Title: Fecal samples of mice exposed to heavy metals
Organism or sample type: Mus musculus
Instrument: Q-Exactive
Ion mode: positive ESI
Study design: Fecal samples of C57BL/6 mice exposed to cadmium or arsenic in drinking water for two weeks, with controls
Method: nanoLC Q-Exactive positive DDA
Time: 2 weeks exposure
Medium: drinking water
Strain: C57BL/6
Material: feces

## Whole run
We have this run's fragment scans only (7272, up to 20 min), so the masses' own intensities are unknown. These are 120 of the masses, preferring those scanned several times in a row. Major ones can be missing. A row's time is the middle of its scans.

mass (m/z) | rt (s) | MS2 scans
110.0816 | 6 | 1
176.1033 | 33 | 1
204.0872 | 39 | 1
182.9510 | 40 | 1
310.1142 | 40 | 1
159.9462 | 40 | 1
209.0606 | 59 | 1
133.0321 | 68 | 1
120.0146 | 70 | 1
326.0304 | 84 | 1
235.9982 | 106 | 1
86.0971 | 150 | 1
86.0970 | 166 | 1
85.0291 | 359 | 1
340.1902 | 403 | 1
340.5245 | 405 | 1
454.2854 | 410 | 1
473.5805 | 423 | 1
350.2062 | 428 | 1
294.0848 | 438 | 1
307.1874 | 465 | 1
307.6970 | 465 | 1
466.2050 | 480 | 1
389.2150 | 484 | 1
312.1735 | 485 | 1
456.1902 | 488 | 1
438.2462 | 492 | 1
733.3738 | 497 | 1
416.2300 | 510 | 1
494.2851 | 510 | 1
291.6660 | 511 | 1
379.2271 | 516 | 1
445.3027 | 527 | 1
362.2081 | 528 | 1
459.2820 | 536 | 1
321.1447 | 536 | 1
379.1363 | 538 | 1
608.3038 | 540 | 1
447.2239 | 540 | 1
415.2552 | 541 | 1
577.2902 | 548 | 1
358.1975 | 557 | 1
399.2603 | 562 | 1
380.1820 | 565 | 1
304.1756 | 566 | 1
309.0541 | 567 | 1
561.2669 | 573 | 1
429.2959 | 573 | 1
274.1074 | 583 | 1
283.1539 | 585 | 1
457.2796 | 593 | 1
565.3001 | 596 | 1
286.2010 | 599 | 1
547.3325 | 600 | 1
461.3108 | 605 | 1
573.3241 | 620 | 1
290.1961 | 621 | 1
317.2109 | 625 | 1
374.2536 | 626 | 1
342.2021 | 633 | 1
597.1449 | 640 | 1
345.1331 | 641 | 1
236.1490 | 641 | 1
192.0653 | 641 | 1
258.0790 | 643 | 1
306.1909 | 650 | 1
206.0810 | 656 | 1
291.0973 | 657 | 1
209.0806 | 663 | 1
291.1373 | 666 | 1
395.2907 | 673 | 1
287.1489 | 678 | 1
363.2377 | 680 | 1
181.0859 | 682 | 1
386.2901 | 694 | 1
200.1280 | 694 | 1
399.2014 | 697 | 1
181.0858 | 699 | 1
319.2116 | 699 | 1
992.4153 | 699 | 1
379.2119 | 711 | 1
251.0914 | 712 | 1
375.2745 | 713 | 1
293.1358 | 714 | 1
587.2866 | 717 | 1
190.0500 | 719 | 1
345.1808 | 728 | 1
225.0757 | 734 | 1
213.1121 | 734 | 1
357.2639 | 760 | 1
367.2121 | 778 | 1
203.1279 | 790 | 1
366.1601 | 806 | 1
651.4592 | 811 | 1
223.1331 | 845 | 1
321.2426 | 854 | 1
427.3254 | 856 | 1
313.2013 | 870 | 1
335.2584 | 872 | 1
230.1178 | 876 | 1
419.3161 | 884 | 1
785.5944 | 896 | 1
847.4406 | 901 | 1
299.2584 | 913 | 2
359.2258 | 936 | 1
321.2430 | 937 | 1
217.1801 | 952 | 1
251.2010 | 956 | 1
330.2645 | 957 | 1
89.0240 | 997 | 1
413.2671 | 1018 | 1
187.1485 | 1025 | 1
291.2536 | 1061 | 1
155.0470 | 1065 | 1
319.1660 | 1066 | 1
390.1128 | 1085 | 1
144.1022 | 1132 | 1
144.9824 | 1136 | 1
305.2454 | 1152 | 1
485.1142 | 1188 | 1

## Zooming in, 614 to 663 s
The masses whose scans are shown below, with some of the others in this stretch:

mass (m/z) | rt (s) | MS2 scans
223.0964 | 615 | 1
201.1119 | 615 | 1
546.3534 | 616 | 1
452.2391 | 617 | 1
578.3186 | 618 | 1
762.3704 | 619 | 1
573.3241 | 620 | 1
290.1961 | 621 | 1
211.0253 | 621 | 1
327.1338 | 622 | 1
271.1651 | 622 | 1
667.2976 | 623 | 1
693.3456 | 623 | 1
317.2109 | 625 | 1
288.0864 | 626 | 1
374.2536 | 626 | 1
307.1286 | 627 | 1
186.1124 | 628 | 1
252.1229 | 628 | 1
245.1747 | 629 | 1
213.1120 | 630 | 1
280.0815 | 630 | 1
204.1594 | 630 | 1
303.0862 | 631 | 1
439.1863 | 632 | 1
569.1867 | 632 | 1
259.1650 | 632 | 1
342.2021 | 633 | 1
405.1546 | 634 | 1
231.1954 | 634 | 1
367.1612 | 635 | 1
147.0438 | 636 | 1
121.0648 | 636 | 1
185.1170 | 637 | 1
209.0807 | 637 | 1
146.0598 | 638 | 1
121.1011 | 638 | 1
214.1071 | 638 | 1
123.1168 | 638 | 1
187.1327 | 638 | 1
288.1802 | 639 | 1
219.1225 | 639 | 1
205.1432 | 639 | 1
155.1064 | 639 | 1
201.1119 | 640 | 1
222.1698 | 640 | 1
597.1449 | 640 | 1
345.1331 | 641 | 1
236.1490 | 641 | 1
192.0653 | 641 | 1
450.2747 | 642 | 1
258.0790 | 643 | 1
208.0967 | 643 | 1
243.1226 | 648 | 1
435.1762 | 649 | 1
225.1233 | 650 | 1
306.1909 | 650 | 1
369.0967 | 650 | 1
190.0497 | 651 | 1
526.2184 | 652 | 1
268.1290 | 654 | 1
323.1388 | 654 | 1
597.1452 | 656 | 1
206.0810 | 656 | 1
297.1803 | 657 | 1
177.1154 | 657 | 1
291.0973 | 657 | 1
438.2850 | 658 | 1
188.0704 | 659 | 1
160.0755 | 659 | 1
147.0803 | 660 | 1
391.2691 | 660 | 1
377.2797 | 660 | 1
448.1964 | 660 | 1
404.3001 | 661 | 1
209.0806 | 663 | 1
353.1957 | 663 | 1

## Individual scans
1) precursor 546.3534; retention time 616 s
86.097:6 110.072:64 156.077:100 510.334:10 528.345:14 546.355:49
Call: Likely formula C30H47N3O6 ([M+H]+, ion C30H48N3O6+). Likely class: Steroids and steroid derivatives.
Chance of each structure for C30H47N3O6 [M+H]+:
- His-CA, CC(CCC(=O)NC(Cc1cnc[nH]1)C(=O)O)C1CCC2C3C(O)CC4CC(O)CCC4(C)C3CC(O)C12C (0.14)
- His-bMCA, CC(CCC(=O)NC(Cc1cnc[nH]1)C(=O)O)C1CCC2C3C(O)C(O)C4CC(O)CCC4(C)C3CCC12C (in silico) (0.08)
- not listed (0.78)
Assigned peaks:
- 86.097 C5H12N+
- 110.072 C5H8N3+
- 156.077 C6H10N3O2+
- 510.334 C30H44N3O4+
- 528.345 C30H46N3O5+
- 546.355 precursor

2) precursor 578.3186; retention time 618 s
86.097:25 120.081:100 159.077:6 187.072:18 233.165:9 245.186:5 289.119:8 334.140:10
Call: Likely formula C28H43N5O8 ([M+H]+, ion C28H44N5O8+). Likely class: Polypeptides.
Assigned peaks:
- 86.097 C5H12N+
- 120.081 C8H10N+
- 159.077 C6H11N2O3+
- 187.072 C7H11N2O4+
- 233.165 C14H21N2O+
- 245.186 C12H25N2O3+
- 289.119 C15H17N2O4+
- 334.140 C16H20N3O5+

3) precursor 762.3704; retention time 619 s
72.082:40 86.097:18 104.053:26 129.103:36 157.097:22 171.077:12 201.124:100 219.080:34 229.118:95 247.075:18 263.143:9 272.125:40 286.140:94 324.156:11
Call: The ion is C32H56N7O12S+. Likely class: Carboxylic acids and derivatives.
Assigned peaks:
- 72.082 C4H10N+
- 86.097 C5H12N+
- 104.053 C4H10NS+
- 129.103 C6H13N2O+
- 157.097 C7H13N2O2+
- 171.077 C7H11N2O3+
- 201.124 C9H17N2O3+
- 229.118 C10H17N2O4+
- 272.125 C11H18N3O5+
- 286.140 C12H20N3O5+
- 324.156 C15H22N3O5+

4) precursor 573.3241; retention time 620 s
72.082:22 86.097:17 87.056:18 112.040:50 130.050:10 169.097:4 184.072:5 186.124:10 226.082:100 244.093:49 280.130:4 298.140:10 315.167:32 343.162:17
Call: Likely formula C25H44N6O9 ([M+H]+, ion C25H45N6O9+). Likely class: Carboxylic acids and derivatives.
Assigned peaks:
- 72.082 C4H10N+
- 86.097 C5H12N+
- 87.056 C3H7N2O+
- 112.040 C5H6NO2+
- 130.050 C5H8NO3+
- 186.124 C8H16N3O2+
- 226.082 C9H12N3O4+
- 244.093 C9H14N3O5+
- 298.140 C13H20N3O5+
- 343.162 C14H23N4O6+

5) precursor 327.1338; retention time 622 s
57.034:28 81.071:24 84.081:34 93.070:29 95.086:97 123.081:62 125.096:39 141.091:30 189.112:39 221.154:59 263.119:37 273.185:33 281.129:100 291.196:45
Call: Likely formula C18H18N2O4 ([M+H]+, ion C18H19N2O4+). Likely class: Carboxylic acids and derivatives. This scan alone may not settle the call.
Chance of each structure for C18H18N2O4 [M+H]+:
- O=C1NC(Cc2ccc(O)cc2)C(=O)NC1Cc1ccc(O)cc1 (0.45)
- not listed (0.55)
Assigned peaks:
- 57.034 C3H5O+
- 81.071 C6H9+
- 84.081 C5H10N+
- 93.070 C7H9+
- 95.086 C7H11+
- 123.081 C8H11O+
- 125.096 C8H13O+
- 141.091 C8H13O2+
- 263.119 C17H15N2O+
- 281.129 C17H17N2O2+

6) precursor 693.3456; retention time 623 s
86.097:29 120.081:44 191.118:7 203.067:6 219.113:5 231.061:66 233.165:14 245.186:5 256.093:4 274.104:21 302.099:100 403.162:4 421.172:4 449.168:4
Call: Likely formula C32H48N6O11 ([M+H]+, ion C32H49N6O11+).
Assigned peaks:
- 86.097 C5H12N+
- 120.081 C8H10N+
- 191.118 C11H15N2O+
- 203.067 C7H11N2O5+
- 219.113 C12H15N2O2+
- 231.061 C8H11N2O6+
- 233.165 C14H21N2O+
- 245.186 C12H25N2O3+
- 274.104 C10H16N3O6+
- 449.168 C20H25N4O8+

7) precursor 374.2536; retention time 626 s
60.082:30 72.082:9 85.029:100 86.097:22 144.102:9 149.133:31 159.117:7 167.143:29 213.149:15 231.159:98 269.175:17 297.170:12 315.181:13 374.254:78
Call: [M+H]+ of CAR 12:1;O2, C19H35NO6 (rule-based lipid annotation). The places of the oxygens and of any double bond are not determined.
Assigned peaks:
- 60.082 C3H10N+
- 72.082 C4H10N+
- 85.029 C4H5O2+
- 86.097 C5H12N+
- 144.102 C7H14NO2+
- 149.133 C11H17+
- 159.117 C12H15+
- 167.143 C11H19O+
- 213.149 C12H21O3+
- 231.159 C12H23O4+
- 269.175 C15H25O4+
- 297.170 C16H25O5+
- 315.181 C16H27O6+
- 374.254 precursor

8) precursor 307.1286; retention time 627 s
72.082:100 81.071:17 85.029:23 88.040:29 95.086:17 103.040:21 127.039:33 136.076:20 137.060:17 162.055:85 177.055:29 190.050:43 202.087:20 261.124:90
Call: Likely formula C15H18N2O5 ([M+H]+, ion C15H19N2O5+).
Assigned peaks:
- 72.082 C4H10N+
- 81.071 C6H9+
- 85.029 C4H5O2+
- 88.040 C3H6NO2+
- 95.086 C7H11+
- 103.040 C4H7O3+
- 127.039 C6H7O3+
- 136.076 C8H10NO+
- 137.060 C8H9O2+
- 162.055 C9H8NO2+
- 177.055 C10H9O3+
- 190.050 C10H8NO3+
- 202.087 C12H12NO2+
- 261.124 C14H17N2O3+

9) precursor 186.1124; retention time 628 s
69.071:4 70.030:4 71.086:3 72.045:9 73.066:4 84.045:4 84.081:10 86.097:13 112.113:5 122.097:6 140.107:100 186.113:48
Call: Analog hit: 2-methyl-2-(piperidin-1-yl)propanoic acid | CC(C)(C(=O)O)N1CCCCC1 | [M+H]+ | delta +13.9793 | +O -H2. Likely C9H15NO3, observed as [M+H]+. The link is tentative.
Assigned peaks:
- 69.071 C5H9+
- 70.030 C3H4NO+
- 72.045 C3H6NO+
- 84.045 C4H6NO+
- 84.081 C5H10N+
- 86.097 C5H12N+
- 140.107 C8H14NO+
- 186.113 precursor

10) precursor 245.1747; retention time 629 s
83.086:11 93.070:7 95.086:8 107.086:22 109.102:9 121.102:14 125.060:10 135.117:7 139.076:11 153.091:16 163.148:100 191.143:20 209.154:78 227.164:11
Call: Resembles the [M+H]+ spectrum of 3-hydroxylauric acid (CCCCCCCCCC(O)CC(=O)O, m/z 217.1798); the precursor differs by +CO. That gives C13H24O4 ([M+H]+). The formula is firmer than the structure.
Assigned peaks:
- 83.086 C6H11+
- 93.070 C7H9+
- 95.086 C7H11+
- 107.086 C8H11+
- 109.102 C8H13+
- 121.102 C9H13+
- 125.060 C7H9O2+
- 135.117 C10H15+
- 163.148 C12H19+
- 191.143 C13H19O+
- 209.154 C13H21O2+
- 227.164 C13H23O3+

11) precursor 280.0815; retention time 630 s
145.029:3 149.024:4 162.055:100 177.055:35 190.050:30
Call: Best ion formula, uncertain: C13H14NO6+.
Assigned peaks:
- 162.055 C9H8NO2+
- 177.055 C10H9O3+
- 190.050 C10H8NO3+

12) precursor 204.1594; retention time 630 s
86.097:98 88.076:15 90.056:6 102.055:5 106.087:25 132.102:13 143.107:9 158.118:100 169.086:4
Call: The ion is C10H22NO3+.
Assigned peaks:
- 86.097 C5H12N+
- 88.076 C4H10NO+
- 90.056 C3H8NO2+
- 102.055 C4H8NO2+
- 106.087 C4H12NO2+
- 132.102 C6H14NO2+
- 143.107 C8H15O2+
- 158.118 C8H16NO2+

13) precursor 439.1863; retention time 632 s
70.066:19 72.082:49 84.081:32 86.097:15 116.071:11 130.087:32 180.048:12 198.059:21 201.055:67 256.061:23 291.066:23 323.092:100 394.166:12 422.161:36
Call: Best ion formula, uncertain: C24H27N2O6+.
Assigned peaks:
- 70.066 C4H8N+
- 72.082 C4H10N+
- 84.081 C5H10N+
- 86.097 C5H12N+
- 116.071 C5H10NO2+
- 130.087 C6H12NO2+
- 201.055 C12H9O3+
- 256.061 C14H10NO4+
- 291.066 C18H11O4+
- 323.092 C19H15O5+
- 394.166 C23H24NO5+
- 422.161 C24H24NO6+

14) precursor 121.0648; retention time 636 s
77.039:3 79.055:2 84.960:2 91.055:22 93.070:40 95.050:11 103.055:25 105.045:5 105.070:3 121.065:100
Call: The ion is C8H9O+.
Assigned peaks:
- 77.039 C6H5+
- 79.055 C6H7+
- 91.055 C7H7+
- 93.070 C7H9+
- 95.050 C6H7O+
- 103.055 C8H7+
- 121.065 precursor

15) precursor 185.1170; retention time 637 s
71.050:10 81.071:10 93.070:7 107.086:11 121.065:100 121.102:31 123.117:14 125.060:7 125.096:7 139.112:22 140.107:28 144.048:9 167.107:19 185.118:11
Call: Likely formula C10H16O3 ([M+H]+, ion C10H17O3+).
Assigned peaks:
- 71.050 C4H7O+
- 81.071 C6H9+
- 93.070 C7H9+
- 107.086 C8H11+
- 121.065 C8H9O+
- 121.102 C9H13+
- 123.117 C9H15+
- 125.060 C7H9O2+
- 125.096 C8H13O+
- 139.112 C9H15O+
- 167.107 C10H15O2+
- 185.118 precursor

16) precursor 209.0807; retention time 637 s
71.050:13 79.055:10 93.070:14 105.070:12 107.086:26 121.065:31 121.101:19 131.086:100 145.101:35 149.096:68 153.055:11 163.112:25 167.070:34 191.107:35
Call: The ion is C11H13O4+.
Assigned peaks:
- 71.050 C4H7O+
- 79.055 C6H7+
- 93.070 C7H9+
- 105.070 C8H9+
- 107.086 C8H11+
- 121.065 C8H9O+
- 121.101 C9H13+
- 131.086 C10H11+
- 153.055 C8H9O3+
- 167.070 C9H11O3+

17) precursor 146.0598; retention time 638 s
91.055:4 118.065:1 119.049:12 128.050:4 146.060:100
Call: The ion is C9H8NO+.
Assigned peaks:
- 91.055 C7H7+
- 118.065 C8H8N+
- 119.049 C8H7O+
- 128.050 C9H6N+
- 146.060 precursor

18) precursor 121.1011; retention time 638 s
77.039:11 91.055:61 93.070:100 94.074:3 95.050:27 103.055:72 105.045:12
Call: The ion is C9H13+.
Chance of each structure for C9H14O [M+H-H2O]+:
- 2-methylocta-3,5,7-trien-2-ol, C=CC=CC=CC(C)(C)O (0.06)
- nona-3,5,7-trien-2-ol, CC=CC=CC=CC(C)O (0.06)
- 2,6-dimethylhept-5-en-3-yn-2-ol, CC(C)=CC#CC(C)(C)O (0.04)
- not listed (0.84)
Assigned peaks:
- 77.039 C6H5+
- 91.055 C7H7+
- 93.070 C7H9+

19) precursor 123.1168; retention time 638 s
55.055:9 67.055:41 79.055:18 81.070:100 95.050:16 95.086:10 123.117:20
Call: The ion is C9H15+.
Assigned peaks:
- 55.055 C4H7+
- 67.055 C5H7+
- 79.055 C6H7+
- 81.070 C6H9+
- 95.086 C7H11+
- 123.117 precursor

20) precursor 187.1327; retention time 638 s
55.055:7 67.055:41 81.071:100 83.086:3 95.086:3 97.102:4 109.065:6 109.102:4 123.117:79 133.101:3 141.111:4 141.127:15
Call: Likely formula C10H18O3 ([M+H]+, ion C10H19O3+).
Assigned peaks:
- 55.055 C4H7+
- 67.055 C5H7+
- 81.071 C6H9+
- 97.102 C7H13+
- 109.065 C7H9O+
- 109.102 C8H13+
- 123.117 C9H15+
- 141.127 C9H17O+

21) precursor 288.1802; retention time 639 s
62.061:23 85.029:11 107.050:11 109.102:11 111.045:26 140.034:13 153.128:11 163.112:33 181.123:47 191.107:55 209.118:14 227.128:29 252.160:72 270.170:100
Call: Likely formula C14H25NO5 ([M+H]+, ion C14H26NO5+).
Chance of each structure for C14H25NO5 [M+H]+:
- O=C(O)CCCCCCCC(=O)CCC(=O)NCCO (0.31)
- not listed (0.69)
Assigned peaks:
- 62.061 C2H8NO+
- 85.029 C4H5O2+
- 107.050 C7H7O+
- 109.102 C8H13+
- 111.045 C6H7O2+
- 140.034 C6H6NO3+
- 153.128 C10H17O+
- 163.112 C11H15O+
- 181.123 C11H17O2+
- 191.107 C12H15O2+
- 209.118 C12H17O3+
- 227.128 C12H19O4+
- 252.160 C14H22NO3+
- 270.170 C14H24NO4+

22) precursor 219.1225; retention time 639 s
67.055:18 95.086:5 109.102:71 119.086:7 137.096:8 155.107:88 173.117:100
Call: Likely formula C10H18O5 ([M+H]+, ion C10H19O5+).
Chance of each structure for C10H18O5 [M+H]+:
- 2-Hydroxydecanedioic acid, O=C(O)CCCCCCCC(O)C(=O)O (0.44)
- not listed (0.56)
Assigned peaks:
- 67.055 C5H7+
- 95.086 C7H11+
- 109.102 C8H13+
- 119.086 C9H11+
- 137.096 C9H13O+
- 155.107 C9H15O2+
- 173.117 C9H17O3+

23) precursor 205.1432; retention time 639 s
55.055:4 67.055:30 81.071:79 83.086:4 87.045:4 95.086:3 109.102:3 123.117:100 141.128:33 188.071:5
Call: Likely formula C10H20O4 ([M+H]+, ion C10H21O4+).
Chance of each structure for C10H20O4 [M+H]+:
- 2,10-dihydroxydecanoic acid, O=C(O)C(O)CCCCCCCCO (0.16)
- not listed (0.84)
Assigned peaks:
- 55.055 C4H7+
- 67.055 C5H7+
- 81.071 C6H9+
- 83.086 C6H11+
- 123.117 C9H15+
- 141.128 C9H17O+

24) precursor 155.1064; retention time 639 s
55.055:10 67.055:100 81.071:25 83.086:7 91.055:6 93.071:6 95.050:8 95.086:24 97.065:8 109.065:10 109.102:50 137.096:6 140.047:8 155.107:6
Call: The ion is C9H15O2+. May be an in-source fragment.
Assigned peaks:
- 55.055 C4H7+
- 67.055 C5H7+
- 81.071 C6H9+
- 83.086 C6H11+
- 91.055 C7H7+
- 93.071 C7H9+
- 95.050 C6H7O+
- 95.086 C7H11+
- 97.065 C6H9O+
- 109.065 C7H9O+
- 109.102 C8H13+
- 137.096 C9H13O+
- 155.107 precursor

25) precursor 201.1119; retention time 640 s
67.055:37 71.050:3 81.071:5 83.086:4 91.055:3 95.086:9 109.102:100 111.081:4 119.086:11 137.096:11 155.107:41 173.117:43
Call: Appears at about the same time as scan 22, and the two masses fit one molecule, C10H18O5, as [M+H]+ there and [M+H-H2O]+ here. The ion is then C10H17O4+.
Assigned peaks:
- 67.055 C5H7+
- 81.071 C6H9+
- 83.086 C6H11+
- 95.086 C7H11+
- 109.102 C8H13+
- 119.086 C9H11+
- 137.096 C9H13O+
- 155.107 C9H15O2+
- 173.117 C9H17O3+

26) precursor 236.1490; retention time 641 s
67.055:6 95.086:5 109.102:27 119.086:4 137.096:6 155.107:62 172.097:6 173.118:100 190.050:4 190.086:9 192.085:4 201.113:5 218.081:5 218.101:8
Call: Comes out with scan 22, and the two masses fit one molecule, C10H18O5, as [M+H]+ there and [M+NH4]+ here. Tentatively 2-Hydroxydecanedioic acid, O=C(O)CCCCCCCC(O)C(=O)O (C10H18O5, [M+NH4]+).
Chance of each structure for C10H18O5 [M+NH4]+:
- 2-Hydroxydecanedioic acid, O=C(O)CCCCCCCC(O)C(=O)O (0.52)
- not listed (0.48)
Assigned peaks:
- 67.055 C5H7+
- 95.086 C7H11+
- 109.102 C8H13+
- 119.086 C9H11+
- 137.096 C9H13O+
- 155.107 C9H15O2+
- 172.097 C8H14NO3+
- 173.118 C9H17O3+
- 201.113 C10H17O4+

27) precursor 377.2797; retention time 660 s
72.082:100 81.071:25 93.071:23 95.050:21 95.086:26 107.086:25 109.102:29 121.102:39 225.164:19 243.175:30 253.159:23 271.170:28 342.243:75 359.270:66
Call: Likely formula C22H36N2O3 ([M+H]+, ion C22H37N2O3+).
Assigned peaks:
- 72.082 C4H10N+
- 81.071 C6H9+
- 93.071 C7H9+
- 95.050 C6H7O+
- 95.086 C7H11+
- 107.086 C8H11+
- 109.102 C8H13+
- 121.102 C9H13+
- 243.175 C17H23O+
- 342.243 C22H32NO2+
- 359.270 C22H35N2O2+

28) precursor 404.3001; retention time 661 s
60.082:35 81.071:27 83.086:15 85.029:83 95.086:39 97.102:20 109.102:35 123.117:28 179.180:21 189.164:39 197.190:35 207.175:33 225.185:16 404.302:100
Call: CAR 14:0;O2, C21H41NO6, [M+H]+; acylcarnitine by its class-specific fragments.
Assigned peaks:
- 60.082 C3H10N+
- 81.071 C6H9+
- 83.086 C6H11+
- 85.029 C4H5O2+
- 95.086 C7H11+
- 97.102 C7H13+
- 109.102 C8H13+
- 123.117 C9H15+
- 179.180 C13H23+
- 189.164 C14H21+
- 197.190 C13H25O+
- 207.175 C14H23O+
- 225.185 C14H25O2+
- 404.302 precursor

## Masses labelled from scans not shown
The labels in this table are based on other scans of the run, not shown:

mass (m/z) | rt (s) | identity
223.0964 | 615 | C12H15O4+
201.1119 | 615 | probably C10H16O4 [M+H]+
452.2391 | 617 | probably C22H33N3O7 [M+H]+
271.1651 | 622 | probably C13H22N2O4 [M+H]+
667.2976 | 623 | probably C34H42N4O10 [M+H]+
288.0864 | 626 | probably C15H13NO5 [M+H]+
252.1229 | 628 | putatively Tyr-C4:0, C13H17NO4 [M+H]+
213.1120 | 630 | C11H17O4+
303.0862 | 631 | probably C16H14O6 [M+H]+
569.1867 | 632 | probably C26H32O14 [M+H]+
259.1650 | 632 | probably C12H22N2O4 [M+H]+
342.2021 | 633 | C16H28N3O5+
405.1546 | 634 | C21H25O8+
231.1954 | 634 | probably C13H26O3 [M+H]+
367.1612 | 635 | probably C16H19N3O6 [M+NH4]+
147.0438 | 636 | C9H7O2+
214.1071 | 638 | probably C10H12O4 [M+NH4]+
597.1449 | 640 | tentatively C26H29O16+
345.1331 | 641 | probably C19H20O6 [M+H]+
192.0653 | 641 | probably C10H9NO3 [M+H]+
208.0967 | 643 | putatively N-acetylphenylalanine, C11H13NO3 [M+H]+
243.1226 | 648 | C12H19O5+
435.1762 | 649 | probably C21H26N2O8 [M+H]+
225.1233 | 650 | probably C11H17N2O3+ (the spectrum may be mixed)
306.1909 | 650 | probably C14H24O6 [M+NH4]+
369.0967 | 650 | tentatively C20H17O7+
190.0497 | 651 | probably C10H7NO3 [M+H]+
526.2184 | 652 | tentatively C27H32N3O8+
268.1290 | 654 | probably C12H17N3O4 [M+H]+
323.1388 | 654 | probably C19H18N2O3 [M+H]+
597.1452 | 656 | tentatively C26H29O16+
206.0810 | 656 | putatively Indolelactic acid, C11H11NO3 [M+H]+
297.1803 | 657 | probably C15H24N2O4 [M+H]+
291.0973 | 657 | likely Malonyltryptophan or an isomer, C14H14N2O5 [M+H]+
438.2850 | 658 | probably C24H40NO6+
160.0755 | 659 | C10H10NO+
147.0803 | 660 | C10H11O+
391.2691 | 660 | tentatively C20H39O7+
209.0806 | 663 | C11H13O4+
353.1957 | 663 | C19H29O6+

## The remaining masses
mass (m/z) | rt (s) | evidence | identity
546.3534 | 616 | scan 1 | probably C30H47N3O6 [M+H]+
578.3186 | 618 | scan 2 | probably C28H43N5O8 [M+H]+
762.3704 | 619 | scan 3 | C32H56N7O12S+
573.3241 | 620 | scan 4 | probably C25H44N6O9 [M+H]+
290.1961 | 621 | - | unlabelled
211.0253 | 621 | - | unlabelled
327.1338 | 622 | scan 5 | probably C18H18N2O4 [M+H]+
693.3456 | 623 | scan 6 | probably C32H48N6O11 [M+H]+
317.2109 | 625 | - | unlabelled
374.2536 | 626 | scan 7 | CAR 12:1;O2, C19H35NO6 [M+H]+
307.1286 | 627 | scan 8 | probably C15H18N2O5 [M+H]+
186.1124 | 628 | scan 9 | probably C9H15NO3 [M+H]+
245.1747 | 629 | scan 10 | probably C13H24O4 [M+H]+
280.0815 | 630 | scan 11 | tentatively C13H14NO6+
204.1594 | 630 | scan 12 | C10H22NO3+
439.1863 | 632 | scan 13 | tentatively C24H27N2O6+
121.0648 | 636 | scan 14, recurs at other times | C8H9O+ (perhaps background, or a peak's tail)
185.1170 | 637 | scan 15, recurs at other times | probably C10H16O3 [M+H]+ (perhaps background, or a peak's tail)
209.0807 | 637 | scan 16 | C11H13O4+
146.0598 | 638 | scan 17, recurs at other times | C9H8NO+ (perhaps background, or a peak's tail)
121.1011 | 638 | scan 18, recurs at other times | C9H13+ (perhaps background, or a peak's tail)
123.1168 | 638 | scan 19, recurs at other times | C9H15+ (perhaps background, or a peak's tail)
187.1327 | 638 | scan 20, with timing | probably [M+H-H2O]+ of the molecule that gives 205.1432 (C10H20O4)
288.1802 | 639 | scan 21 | probably C14H25NO5 [M+H]+
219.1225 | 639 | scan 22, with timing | probably [M+H]+ of the molecule that gives 236.1490 (tentatively 2-Hydroxydecanedioic acid)
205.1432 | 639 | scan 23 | probably C10H20O4 [M+H]+
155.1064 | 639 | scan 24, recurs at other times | C9H15O2+ (perhaps background, or a peak's tail)
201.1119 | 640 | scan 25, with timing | probably [M+H-H2O]+ of the molecule that gives 236.1490 (tentatively 2-Hydroxydecanedioic acid)
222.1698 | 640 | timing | probably [M+NH4]+ of the molecule that gives 205.1432 (C10H20O4)
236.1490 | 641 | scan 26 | tentatively 2-Hydroxydecanedioic acid, C10H18O5 [M+NH4]+
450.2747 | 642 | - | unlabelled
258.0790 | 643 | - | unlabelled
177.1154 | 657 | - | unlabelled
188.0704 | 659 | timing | probably [M+H-H2O]+ of the molecule that gives 206.0810 (putatively Indolelactic acid)
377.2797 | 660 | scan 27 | probably C22H36N2O3 [M+H]+
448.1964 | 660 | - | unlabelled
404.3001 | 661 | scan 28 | CAR 14:0;O2, C21H41NO6 [M+H]+

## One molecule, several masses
- At 639 s, 3 masses probably come from one molecule, C10H20O4: 205.1432 [M+H]+, 222.1698 [M+NH4]+ and 187.1327 [M+H-H2O]+.
- At 641 s, 3 masses probably come from one molecule, tentatively 2-Hydroxydecanedioic acid (C10H18O5): 236.1490 [M+NH4]+, 219.1225 [M+H]+ and 201.1119 [M+H-H2O]+.
- At 656 s, 2 masses probably come from one molecule, putatively Indolelactic acid (C11H11NO3): 206.0810 [M+H]+ and 188.0704 [M+H-H2O]+.